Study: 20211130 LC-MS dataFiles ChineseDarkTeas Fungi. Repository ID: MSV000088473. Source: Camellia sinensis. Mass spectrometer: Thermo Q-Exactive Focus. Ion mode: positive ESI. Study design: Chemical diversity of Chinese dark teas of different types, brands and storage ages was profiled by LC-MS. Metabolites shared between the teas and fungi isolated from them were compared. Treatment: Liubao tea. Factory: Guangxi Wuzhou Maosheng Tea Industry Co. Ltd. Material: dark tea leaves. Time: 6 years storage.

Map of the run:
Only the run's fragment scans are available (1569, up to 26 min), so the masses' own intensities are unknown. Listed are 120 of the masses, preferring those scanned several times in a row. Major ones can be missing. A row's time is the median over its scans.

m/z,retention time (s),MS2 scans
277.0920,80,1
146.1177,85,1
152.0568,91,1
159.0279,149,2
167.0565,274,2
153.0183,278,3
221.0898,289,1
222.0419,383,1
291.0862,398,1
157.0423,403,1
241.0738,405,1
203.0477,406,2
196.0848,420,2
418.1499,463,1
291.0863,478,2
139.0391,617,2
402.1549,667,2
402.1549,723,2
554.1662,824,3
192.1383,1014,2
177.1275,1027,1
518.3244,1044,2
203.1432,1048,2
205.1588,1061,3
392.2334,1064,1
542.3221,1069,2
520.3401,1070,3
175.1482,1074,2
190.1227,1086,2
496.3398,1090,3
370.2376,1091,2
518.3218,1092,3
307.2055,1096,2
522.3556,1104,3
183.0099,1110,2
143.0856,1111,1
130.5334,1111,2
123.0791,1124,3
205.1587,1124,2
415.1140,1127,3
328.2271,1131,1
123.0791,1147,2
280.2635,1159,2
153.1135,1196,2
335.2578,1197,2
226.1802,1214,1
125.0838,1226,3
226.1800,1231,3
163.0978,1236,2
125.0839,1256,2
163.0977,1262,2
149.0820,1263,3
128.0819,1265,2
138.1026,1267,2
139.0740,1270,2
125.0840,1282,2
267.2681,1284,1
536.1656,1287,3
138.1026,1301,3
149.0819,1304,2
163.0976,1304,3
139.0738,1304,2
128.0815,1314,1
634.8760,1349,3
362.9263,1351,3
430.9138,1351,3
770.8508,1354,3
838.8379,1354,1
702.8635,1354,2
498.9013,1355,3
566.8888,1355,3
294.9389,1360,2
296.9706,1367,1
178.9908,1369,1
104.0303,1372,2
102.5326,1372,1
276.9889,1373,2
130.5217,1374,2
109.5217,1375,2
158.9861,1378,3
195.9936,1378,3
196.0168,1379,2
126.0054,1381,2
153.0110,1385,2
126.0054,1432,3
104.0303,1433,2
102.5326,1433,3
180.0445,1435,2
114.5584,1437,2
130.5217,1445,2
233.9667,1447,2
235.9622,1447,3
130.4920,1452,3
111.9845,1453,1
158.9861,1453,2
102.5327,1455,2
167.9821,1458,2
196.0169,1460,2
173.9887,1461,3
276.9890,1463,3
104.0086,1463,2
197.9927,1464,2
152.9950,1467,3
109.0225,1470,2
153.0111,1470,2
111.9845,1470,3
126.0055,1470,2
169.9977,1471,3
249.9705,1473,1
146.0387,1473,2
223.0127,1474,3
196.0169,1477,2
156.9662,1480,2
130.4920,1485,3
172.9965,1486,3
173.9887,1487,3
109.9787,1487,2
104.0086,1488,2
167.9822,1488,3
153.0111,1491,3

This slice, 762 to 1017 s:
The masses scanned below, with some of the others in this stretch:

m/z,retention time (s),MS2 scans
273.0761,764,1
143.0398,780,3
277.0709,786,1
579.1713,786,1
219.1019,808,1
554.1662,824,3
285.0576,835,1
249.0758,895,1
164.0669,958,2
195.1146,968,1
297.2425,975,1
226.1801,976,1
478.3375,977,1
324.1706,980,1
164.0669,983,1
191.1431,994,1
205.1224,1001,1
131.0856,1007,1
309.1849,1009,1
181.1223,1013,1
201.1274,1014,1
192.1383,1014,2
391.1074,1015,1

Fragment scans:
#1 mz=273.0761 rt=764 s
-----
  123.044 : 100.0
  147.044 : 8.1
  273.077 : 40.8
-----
The ion is C15H13O5+. A better scan would help confirm this.
Assigned peaks: 123.044: C7H7O2+ (loss of C8H6O3) | 147.044: C9H7O2+ (loss of C6H6O3) | 273.077: precursor

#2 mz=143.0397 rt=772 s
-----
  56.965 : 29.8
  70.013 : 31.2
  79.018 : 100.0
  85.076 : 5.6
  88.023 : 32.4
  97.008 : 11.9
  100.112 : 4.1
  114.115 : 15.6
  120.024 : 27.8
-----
No confident match or formula.

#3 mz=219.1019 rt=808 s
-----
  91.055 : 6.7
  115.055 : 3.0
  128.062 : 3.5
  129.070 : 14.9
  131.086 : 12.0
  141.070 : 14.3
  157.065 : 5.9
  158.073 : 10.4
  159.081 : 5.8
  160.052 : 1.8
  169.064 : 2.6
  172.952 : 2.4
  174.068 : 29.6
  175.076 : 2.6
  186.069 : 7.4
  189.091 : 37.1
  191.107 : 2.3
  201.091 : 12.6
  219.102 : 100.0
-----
The ion is C13H15O3+.
Assigned peaks: 91.055: C7H7+ (loss of C6H8O3) | 115.055: C9H7+ (loss of C4H8O3) | 129.070: C10H9+ (loss of C3H6O3) | 131.086: C10H11+ (loss of C3H4O3) | 141.070: C11H9+ (loss of C2H6O3) | 157.065: C11H9O+ (loss of C2H6O2) | 158.073: C11H10O+• | 159.081: C11H11O+ (loss of C2H4O2) | 169.064: C12H9O+ | 174.068: C11H10O2+• | 175.076: C11H11O2+ (loss of C2H4O) | 186.069: C12H10O2+• | 189.091: C12H13O2+ (loss of CH2O) | 191.107: C12H15O2+ (loss of CO) | 201.091: C13H13O2+ (loss of H2O) | 219.102: precursor

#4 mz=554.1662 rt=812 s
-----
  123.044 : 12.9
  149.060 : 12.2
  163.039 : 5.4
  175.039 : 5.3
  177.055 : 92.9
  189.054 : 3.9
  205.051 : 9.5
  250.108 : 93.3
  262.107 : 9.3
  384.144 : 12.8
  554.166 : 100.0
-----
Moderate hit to Purines I-IV gallate, CCN1C(=O)CCC1c1c(O)cc(O)c2c1OC(c1ccc(O)c(O)c1)C(OC(=O)c1cc(O)c(O)c(O)c1)C2; C28H27NO11 as [M+H]+. The formula is firmer than the structure.
Assigned peaks: 123.044: C7H7O2+ | 177.055: C10H9O3+ | 189.054: C11H9O3+ | 205.051: C11H9O4+ | 250.108: C13H16NO4+ | 262.107: C14H16NO4+ | 384.144: C21H22NO6+ (loss of C7H6O5) | 554.166: precursor

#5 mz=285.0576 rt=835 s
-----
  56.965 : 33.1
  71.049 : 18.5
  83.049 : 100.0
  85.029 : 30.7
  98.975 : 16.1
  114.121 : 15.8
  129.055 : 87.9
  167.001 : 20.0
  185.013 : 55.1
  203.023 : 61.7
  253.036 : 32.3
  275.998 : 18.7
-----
Small ions: 129.055 C6H9O3+, 85.029 C4H5O2+, 83.049 C5H7O+, 71.049 C4H7O+.

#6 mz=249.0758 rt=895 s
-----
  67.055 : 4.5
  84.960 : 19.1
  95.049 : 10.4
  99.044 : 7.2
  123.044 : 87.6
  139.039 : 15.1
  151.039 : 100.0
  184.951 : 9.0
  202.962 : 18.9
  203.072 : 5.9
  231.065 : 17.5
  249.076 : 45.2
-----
Ion C13H13O5+, likely [M+H]+ of C13H12O5; structure open.
Possible structures for C13H12O5 [M+H]+ (probability): xanthocerin, CC1=CC(=O)OC2Cc3c(O)cc(O)cc3OC12, p=6% | 2-[(3,5-dihydroxyphenyl)methyl]benzene-1,3,5-triol, Oc1cc(O)cc(Cc2c(O)cc(O)cc2O)c1, p=5% | other, p=89%
Assigned peaks: 67.055: C5H7+ (loss of C8H6O5) | 95.049: C6H7O+ (loss of C7H6O4) | 99.044: C5H7O2+ (loss of C8H6O3) | 123.044: C7H7O2+ (loss of C6H6O3) | 139.039: C7H7O3+ (loss of C6H6O2) | 151.039: C8H7O3+ (loss of C5H6O2) | 203.072: C12H11O3+ (loss of CH2O2) | 231.065: C13H11O4+ (loss of H2O) | 249.076: precursor

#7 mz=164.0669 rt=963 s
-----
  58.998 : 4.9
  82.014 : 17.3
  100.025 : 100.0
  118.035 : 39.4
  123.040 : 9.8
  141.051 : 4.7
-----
Reads as magnesium adduct ion (MgC6H10N3O+).

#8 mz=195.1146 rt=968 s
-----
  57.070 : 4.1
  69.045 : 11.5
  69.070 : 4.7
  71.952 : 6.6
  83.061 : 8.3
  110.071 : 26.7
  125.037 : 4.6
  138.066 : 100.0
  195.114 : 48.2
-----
Ion formula probably C8H20O3P+. This spectrum alone may not be enough to confirm it.

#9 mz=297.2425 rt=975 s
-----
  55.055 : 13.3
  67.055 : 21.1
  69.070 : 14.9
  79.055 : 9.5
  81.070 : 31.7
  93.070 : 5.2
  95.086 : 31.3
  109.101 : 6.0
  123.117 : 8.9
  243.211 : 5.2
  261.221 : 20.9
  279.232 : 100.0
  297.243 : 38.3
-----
The ion is C18H33O3+.
Assigned peaks: 55.055: C4H7+ | 67.055: C5H7+ | 69.070: C5H9+ | 79.055: C6H7+ | 81.070: C6H9+ | 93.070: C7H9+ | 95.086: C7H11+ | 109.101: C8H13+ (loss of C10H20O3) | 123.117: C9H15+ (loss of C9H18O3) | 243.211: C18H27+ (loss of 3 H2O) | 261.221: C18H29O+ (loss of 2 H2O) | 279.232: C18H31O2+ (loss of H2O) | 297.243: precursor

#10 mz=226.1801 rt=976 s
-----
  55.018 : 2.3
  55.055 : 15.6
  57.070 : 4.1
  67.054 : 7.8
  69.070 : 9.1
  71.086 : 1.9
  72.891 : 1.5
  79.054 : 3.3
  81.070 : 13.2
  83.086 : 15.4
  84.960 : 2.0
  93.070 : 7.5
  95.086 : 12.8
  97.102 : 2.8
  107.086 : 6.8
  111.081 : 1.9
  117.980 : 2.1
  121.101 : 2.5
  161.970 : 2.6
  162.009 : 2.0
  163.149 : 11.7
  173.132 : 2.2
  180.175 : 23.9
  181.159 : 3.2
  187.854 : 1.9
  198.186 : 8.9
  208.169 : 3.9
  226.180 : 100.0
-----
The ion is C13H24NO2+.
Assigned peaks: 55.018: C3H3O+ (loss of C10H21NO) | 55.055: C4H7+ (loss of C9H17NO2) | 57.070: C4H9+ (loss of C9H15NO2) | 67.054: C5H7+ (loss of C8H17NO2) | 69.070: C5H9+ (loss of C8H15NO2) | 71.086: C5H11+ (loss of C8H13NO2) | 79.054: C6H7+ (loss of C7H17NO2) | 81.070: C6H9+ (loss of C7H15NO2) | 83.086: C6H11+ (loss of C7H13NO2) | 93.070: C7H9+ (loss of C6H15NO2) | 95.086: C7H11+ (loss of C6H13NO2) | 97.102: C7H13+ (loss of C6H11NO2) | 107.086: C8H11+ (loss of C5H13NO2) | 111.081: C7H11O+ (loss of C6H13NO) | 121.101: C9H13+ (loss of C4H11NO2) | 163.149: C12H19+ (loss of CH5NO2) | 173.132: C13H17+ (loss of 2 H2O + NH3) | 180.175: C12H22N+ (loss of CH2O2) | 181.159: C12H21O+ (loss of CH3NO) | 198.186: C12H24NO+ (loss of CO) | 226.180: precursor

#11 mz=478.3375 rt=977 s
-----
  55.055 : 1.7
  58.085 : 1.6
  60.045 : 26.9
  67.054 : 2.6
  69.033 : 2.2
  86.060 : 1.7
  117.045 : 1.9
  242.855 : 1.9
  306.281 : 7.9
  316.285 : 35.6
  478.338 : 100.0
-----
Ion formula probably C24H48NO8+.
Assigned peaks: 55.055: C4H7+ | 60.045: C2H6NO+ | 67.054: C5H7+ | 69.033: C4H5O+ | 86.060: C4H8NO+ | 316.285: C18H38NO3+ (loss of C6H10O5) | 478.338: precursor

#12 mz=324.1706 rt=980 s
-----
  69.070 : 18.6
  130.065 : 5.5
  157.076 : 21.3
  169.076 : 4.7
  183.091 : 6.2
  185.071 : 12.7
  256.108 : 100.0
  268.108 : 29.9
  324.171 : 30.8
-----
Formula C19H21N3O2, ion [M+H]+. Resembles neoechinulin A (C=CC(C)(C)c1[nH]c2ccccc2c1C=C1NC(=O)C(C)NC1=O) but not peak for peak; possibly an isomer. Ambiguous: C=CC(C)(C)c1[nH]c2ccccc2c1Cc1[nH]c(=O)c(C)nc1O fits too. Compound class: Carboxylic acids and derivatives.
Assigned peaks: 69.070: C5H9+ | 130.065: C9H8N+ (loss of C10H14N2O2) | 157.076: C10H9N2+ (loss of C9H13NO2) | 169.076: C11H9N2+ (loss of C8H13NO2) | 183.091: C12H11N2+ (loss of C7H11NO2) | 185.071: C11H9N2O+ (loss of C8H13NO) | 256.108: C14H14N3O2+ (loss of C5H8) | 268.108: C15H14N3O2+ (loss of C4H8) | 324.171: precursor

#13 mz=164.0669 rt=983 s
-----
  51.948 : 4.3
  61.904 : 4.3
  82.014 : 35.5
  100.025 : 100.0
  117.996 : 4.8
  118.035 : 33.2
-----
Reads as magnesium adduct ion (MgC6H10N3O+).

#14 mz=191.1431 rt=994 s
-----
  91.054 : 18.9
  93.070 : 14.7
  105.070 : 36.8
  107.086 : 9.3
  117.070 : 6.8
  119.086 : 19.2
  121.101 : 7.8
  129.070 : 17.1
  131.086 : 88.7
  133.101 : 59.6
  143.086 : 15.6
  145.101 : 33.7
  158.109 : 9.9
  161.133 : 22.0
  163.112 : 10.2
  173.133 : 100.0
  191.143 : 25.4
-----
The ion is C13H19O+.
Assigned peaks: 91.054: C7H7+ (loss of C6H12O) | 93.070: C7H9+ (loss of C6H10O) | 105.070: C8H9+ (loss of C5H10O) | 107.086: C8H11+ (loss of C5H8O) | 117.070: C9H9+ (loss of C4H10O) | 119.086: C9H11+ (loss of C4H8O) | 121.101: C9H13+ (loss of C4H6O) | 129.070: C10H9+ | 131.086: C10H11+ (loss of C3H8O) | 133.101: C10H13+ (loss of C3H6O) | 143.086: C11H11+ | 145.101: C11H13+ (loss of C2H6O) | 161.133: C12H17+ (loss of CH2O) | 163.112: C11H15O+ (loss of C2H4) | 173.133: C13H17+ (loss of H2O) | 191.143: precursor

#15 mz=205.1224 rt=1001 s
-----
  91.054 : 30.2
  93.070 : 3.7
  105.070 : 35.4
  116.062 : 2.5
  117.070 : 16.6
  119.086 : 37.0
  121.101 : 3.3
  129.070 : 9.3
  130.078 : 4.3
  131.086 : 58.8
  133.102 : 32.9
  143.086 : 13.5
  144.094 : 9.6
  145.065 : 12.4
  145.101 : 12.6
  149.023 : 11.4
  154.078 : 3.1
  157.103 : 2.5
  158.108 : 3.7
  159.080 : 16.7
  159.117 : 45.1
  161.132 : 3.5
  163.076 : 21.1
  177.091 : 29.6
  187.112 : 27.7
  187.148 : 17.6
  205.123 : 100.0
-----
The ion is C13H17O2+.
Assigned peaks: 91.054: C7H7+ (loss of C6H10O2) | 93.070: C7H9+ (loss of C6H8O2) | 105.070: C8H9+ (loss of C5H8O2) | 117.070: C9H9+ (loss of C4H8O2) | 119.086: C9H11+ (loss of C4H6O2) | 121.101: C9H13+ (loss of C4H4O2) | 129.070: C10H9+ (loss of C3H8O2) | 131.086: C10H11+ (loss of C3H6O2) | 133.102: C10H13+ (loss of C3H4O2) | 143.086: C11H11+ (loss of C2H6O2) | 144.094: C11H12+• | 145.065: C10H9O+ (loss of C3H8O) | 145.101: C11H13+ (loss of C2H4O2) | 159.080: C11H11O+ (loss of C2H6O) | 159.117: C12H15+ (loss of CH2O2) | 161.132: C12H17+ (loss of CO2) | 163.076: C10H11O2+ (loss of C3H6) | 177.091: C11H13O2+ (loss of C2H4) | 187.112: C13H15O+ (loss of H2O) | 205.123: precursor

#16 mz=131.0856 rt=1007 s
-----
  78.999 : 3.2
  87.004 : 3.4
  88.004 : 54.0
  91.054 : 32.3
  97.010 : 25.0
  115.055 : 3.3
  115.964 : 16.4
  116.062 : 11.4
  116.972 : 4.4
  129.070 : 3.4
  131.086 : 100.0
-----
Ion formula probably C10H11+.

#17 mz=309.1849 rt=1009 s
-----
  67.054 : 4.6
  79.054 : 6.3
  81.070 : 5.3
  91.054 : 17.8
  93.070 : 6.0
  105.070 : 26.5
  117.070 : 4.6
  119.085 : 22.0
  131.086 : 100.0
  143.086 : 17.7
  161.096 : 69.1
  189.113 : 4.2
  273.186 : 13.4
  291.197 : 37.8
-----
The ion is C21H25O2+.
Assigned peaks: 67.054: C5H7+ | 79.054: C6H7+ | 81.070: C6H9+ | 91.054: C7H7+ | 93.070: C7H9+ | 105.070: C8H9+ | 117.070: C9H9+ (loss of C12H16O2) | 119.085: C9H11+ (loss of C12H14O2) | 131.086: C10H11+ (loss of C11H14O2) | 143.086: C11H11+ (loss of C10H14O2) | 161.096: C11H13O+ (loss of C10H12O)

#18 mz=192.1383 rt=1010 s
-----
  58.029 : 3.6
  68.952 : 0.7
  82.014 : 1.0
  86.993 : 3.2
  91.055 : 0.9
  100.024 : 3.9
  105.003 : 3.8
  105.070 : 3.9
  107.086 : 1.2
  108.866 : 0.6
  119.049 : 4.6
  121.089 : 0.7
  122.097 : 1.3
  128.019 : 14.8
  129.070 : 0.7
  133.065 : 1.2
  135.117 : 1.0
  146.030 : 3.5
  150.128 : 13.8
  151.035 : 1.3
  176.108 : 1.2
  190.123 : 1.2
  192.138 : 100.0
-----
Ion C12H18NO+, likely [M+H]+ of C12H17NO; structure open.

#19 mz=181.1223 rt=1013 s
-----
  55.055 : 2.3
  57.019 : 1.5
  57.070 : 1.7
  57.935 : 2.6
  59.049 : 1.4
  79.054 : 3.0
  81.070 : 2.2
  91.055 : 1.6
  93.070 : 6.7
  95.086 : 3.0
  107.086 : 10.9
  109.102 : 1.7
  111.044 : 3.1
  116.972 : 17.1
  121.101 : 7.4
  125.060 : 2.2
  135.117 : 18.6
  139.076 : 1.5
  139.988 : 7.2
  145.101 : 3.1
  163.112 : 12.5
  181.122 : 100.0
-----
Likely Dihydroactinidiolide, CC1(C)CCCC2(C)OC(=O)C=C12 (C11H16O2, [M+H]+). Likely class: Benzofurans.
Possible structures for C11H16O2 [M+H]+ (probability): Dihydroactinidiolide, CC1(C)CCCC2(C)OC(=O)C=C12, p=83% | other, p=17%
Assigned peaks: 55.055: C4H7+ (loss of C7H10O2) | 57.070: C4H9+ (loss of C7H8O2) | 59.049: C3H7O+ (loss of C8H10O) | 79.054: C6H7+ (loss of C5H10O2) | 81.070: C6H9+ (loss of C5H8O2) | 91.055: C7H7+ (loss of C4H10O2) | 93.070: C7H9+ (loss of C4H8O2) | 95.086: C7H11+ (loss of C4H6O2) | 107.086: C8H11+ (loss of C3H6O2) | 109.102: C8H13+ (loss of C3H4O2) | 111.044: C6H7O2+ (loss of C5H10) | 121.101: C9H13+ (loss of C2H4O2) | 125.060: C7H9O2+ (loss of C4H8) | 135.117: C10H15+ (loss of CH2O2) | 139.076: C8H11O2+ (loss of C3H6) | 145.101: C11H13+ (loss of 2 H2O) | 163.112: C11H15O+ (loss of H2O) | 181.122: precursor

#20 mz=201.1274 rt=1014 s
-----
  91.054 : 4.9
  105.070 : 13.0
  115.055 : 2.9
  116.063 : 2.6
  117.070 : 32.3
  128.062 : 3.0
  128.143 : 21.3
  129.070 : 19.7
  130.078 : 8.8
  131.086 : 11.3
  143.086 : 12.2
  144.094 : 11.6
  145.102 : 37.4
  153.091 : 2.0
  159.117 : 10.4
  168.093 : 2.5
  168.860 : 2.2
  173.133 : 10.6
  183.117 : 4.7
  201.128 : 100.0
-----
The ion is C14H17O+.
Assigned peaks: 91.054: C7H7+ (loss of C7H10O) | 105.070: C8H9+ (loss of C6H8O) | 115.055: C9H7+ (loss of C5H10O) | 117.070: C9H9+ (loss of C5H8O) | 129.070: C10H9+ (loss of C4H8O) | 130.078: C10H10+• | 131.086: C10H11+ (loss of C4H6O) | 143.086: C11H11+ (loss of C3H6O) | 144.094: C11H12+• | 145.102: C11H13+ (loss of C3H4O) | 159.117: C12H15+ (loss of C2H2O) | 173.133: C13H17+ (loss of CO) | 183.117: C14H15+ (loss of H2O) | 201.128: precursor

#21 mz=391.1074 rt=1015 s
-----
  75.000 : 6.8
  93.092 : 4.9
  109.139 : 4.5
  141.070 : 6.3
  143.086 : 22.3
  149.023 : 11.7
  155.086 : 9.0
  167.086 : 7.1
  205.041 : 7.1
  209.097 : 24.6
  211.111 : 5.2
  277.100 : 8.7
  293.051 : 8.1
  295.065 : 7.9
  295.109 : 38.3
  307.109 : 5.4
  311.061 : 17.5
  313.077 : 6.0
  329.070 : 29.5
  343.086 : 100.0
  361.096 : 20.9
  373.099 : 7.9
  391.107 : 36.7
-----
Losses from the precursor: CH2O to 361.096. Small ions: 155.086 C12H11+, 149.023 C8H5O3+, 143.086 C11H11+, 141.070 C11H9+. Formula candidates: C21H21NaO4P+, score 0.16.

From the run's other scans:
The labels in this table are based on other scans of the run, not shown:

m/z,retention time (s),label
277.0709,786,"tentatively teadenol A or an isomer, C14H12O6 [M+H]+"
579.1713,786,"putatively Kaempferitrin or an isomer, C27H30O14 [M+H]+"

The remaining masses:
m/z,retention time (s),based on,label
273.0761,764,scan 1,probably C15H13O5+
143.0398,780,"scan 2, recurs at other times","unknown (perhaps background, or a peak's tail)"
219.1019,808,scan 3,C13H15O3+
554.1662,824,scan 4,"tentatively Purines I-IV gallate or an isomer, C28H27NO11 [M+H]+"
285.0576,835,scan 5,unknown
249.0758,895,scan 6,probably C13H12O5 [M+H]+
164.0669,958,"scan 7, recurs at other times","probably a magnesium adduct ion (perhaps background, or a peak's tail)"
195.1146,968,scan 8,tentatively C8H20O3P+
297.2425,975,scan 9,C18H33O3+
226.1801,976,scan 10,C13H24NO2+
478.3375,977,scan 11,tentatively C24H48NO8+
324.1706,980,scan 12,"tentatively neoechinulin A or an isomer, C19H21N3O2 [M+H]+"
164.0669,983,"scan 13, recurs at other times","probably a magnesium adduct ion (perhaps background, or a peak's tail)"
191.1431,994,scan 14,C13H19O+
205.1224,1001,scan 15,C13H17O2+
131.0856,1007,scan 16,tentatively C10H11+
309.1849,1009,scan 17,C21H25O2+
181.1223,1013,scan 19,"likely Dihydroactinidiolide, C11H16O2 [M+H]+"
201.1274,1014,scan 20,C14H17O+
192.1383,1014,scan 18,probably C12H17NO [M+H]+
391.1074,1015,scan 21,unknown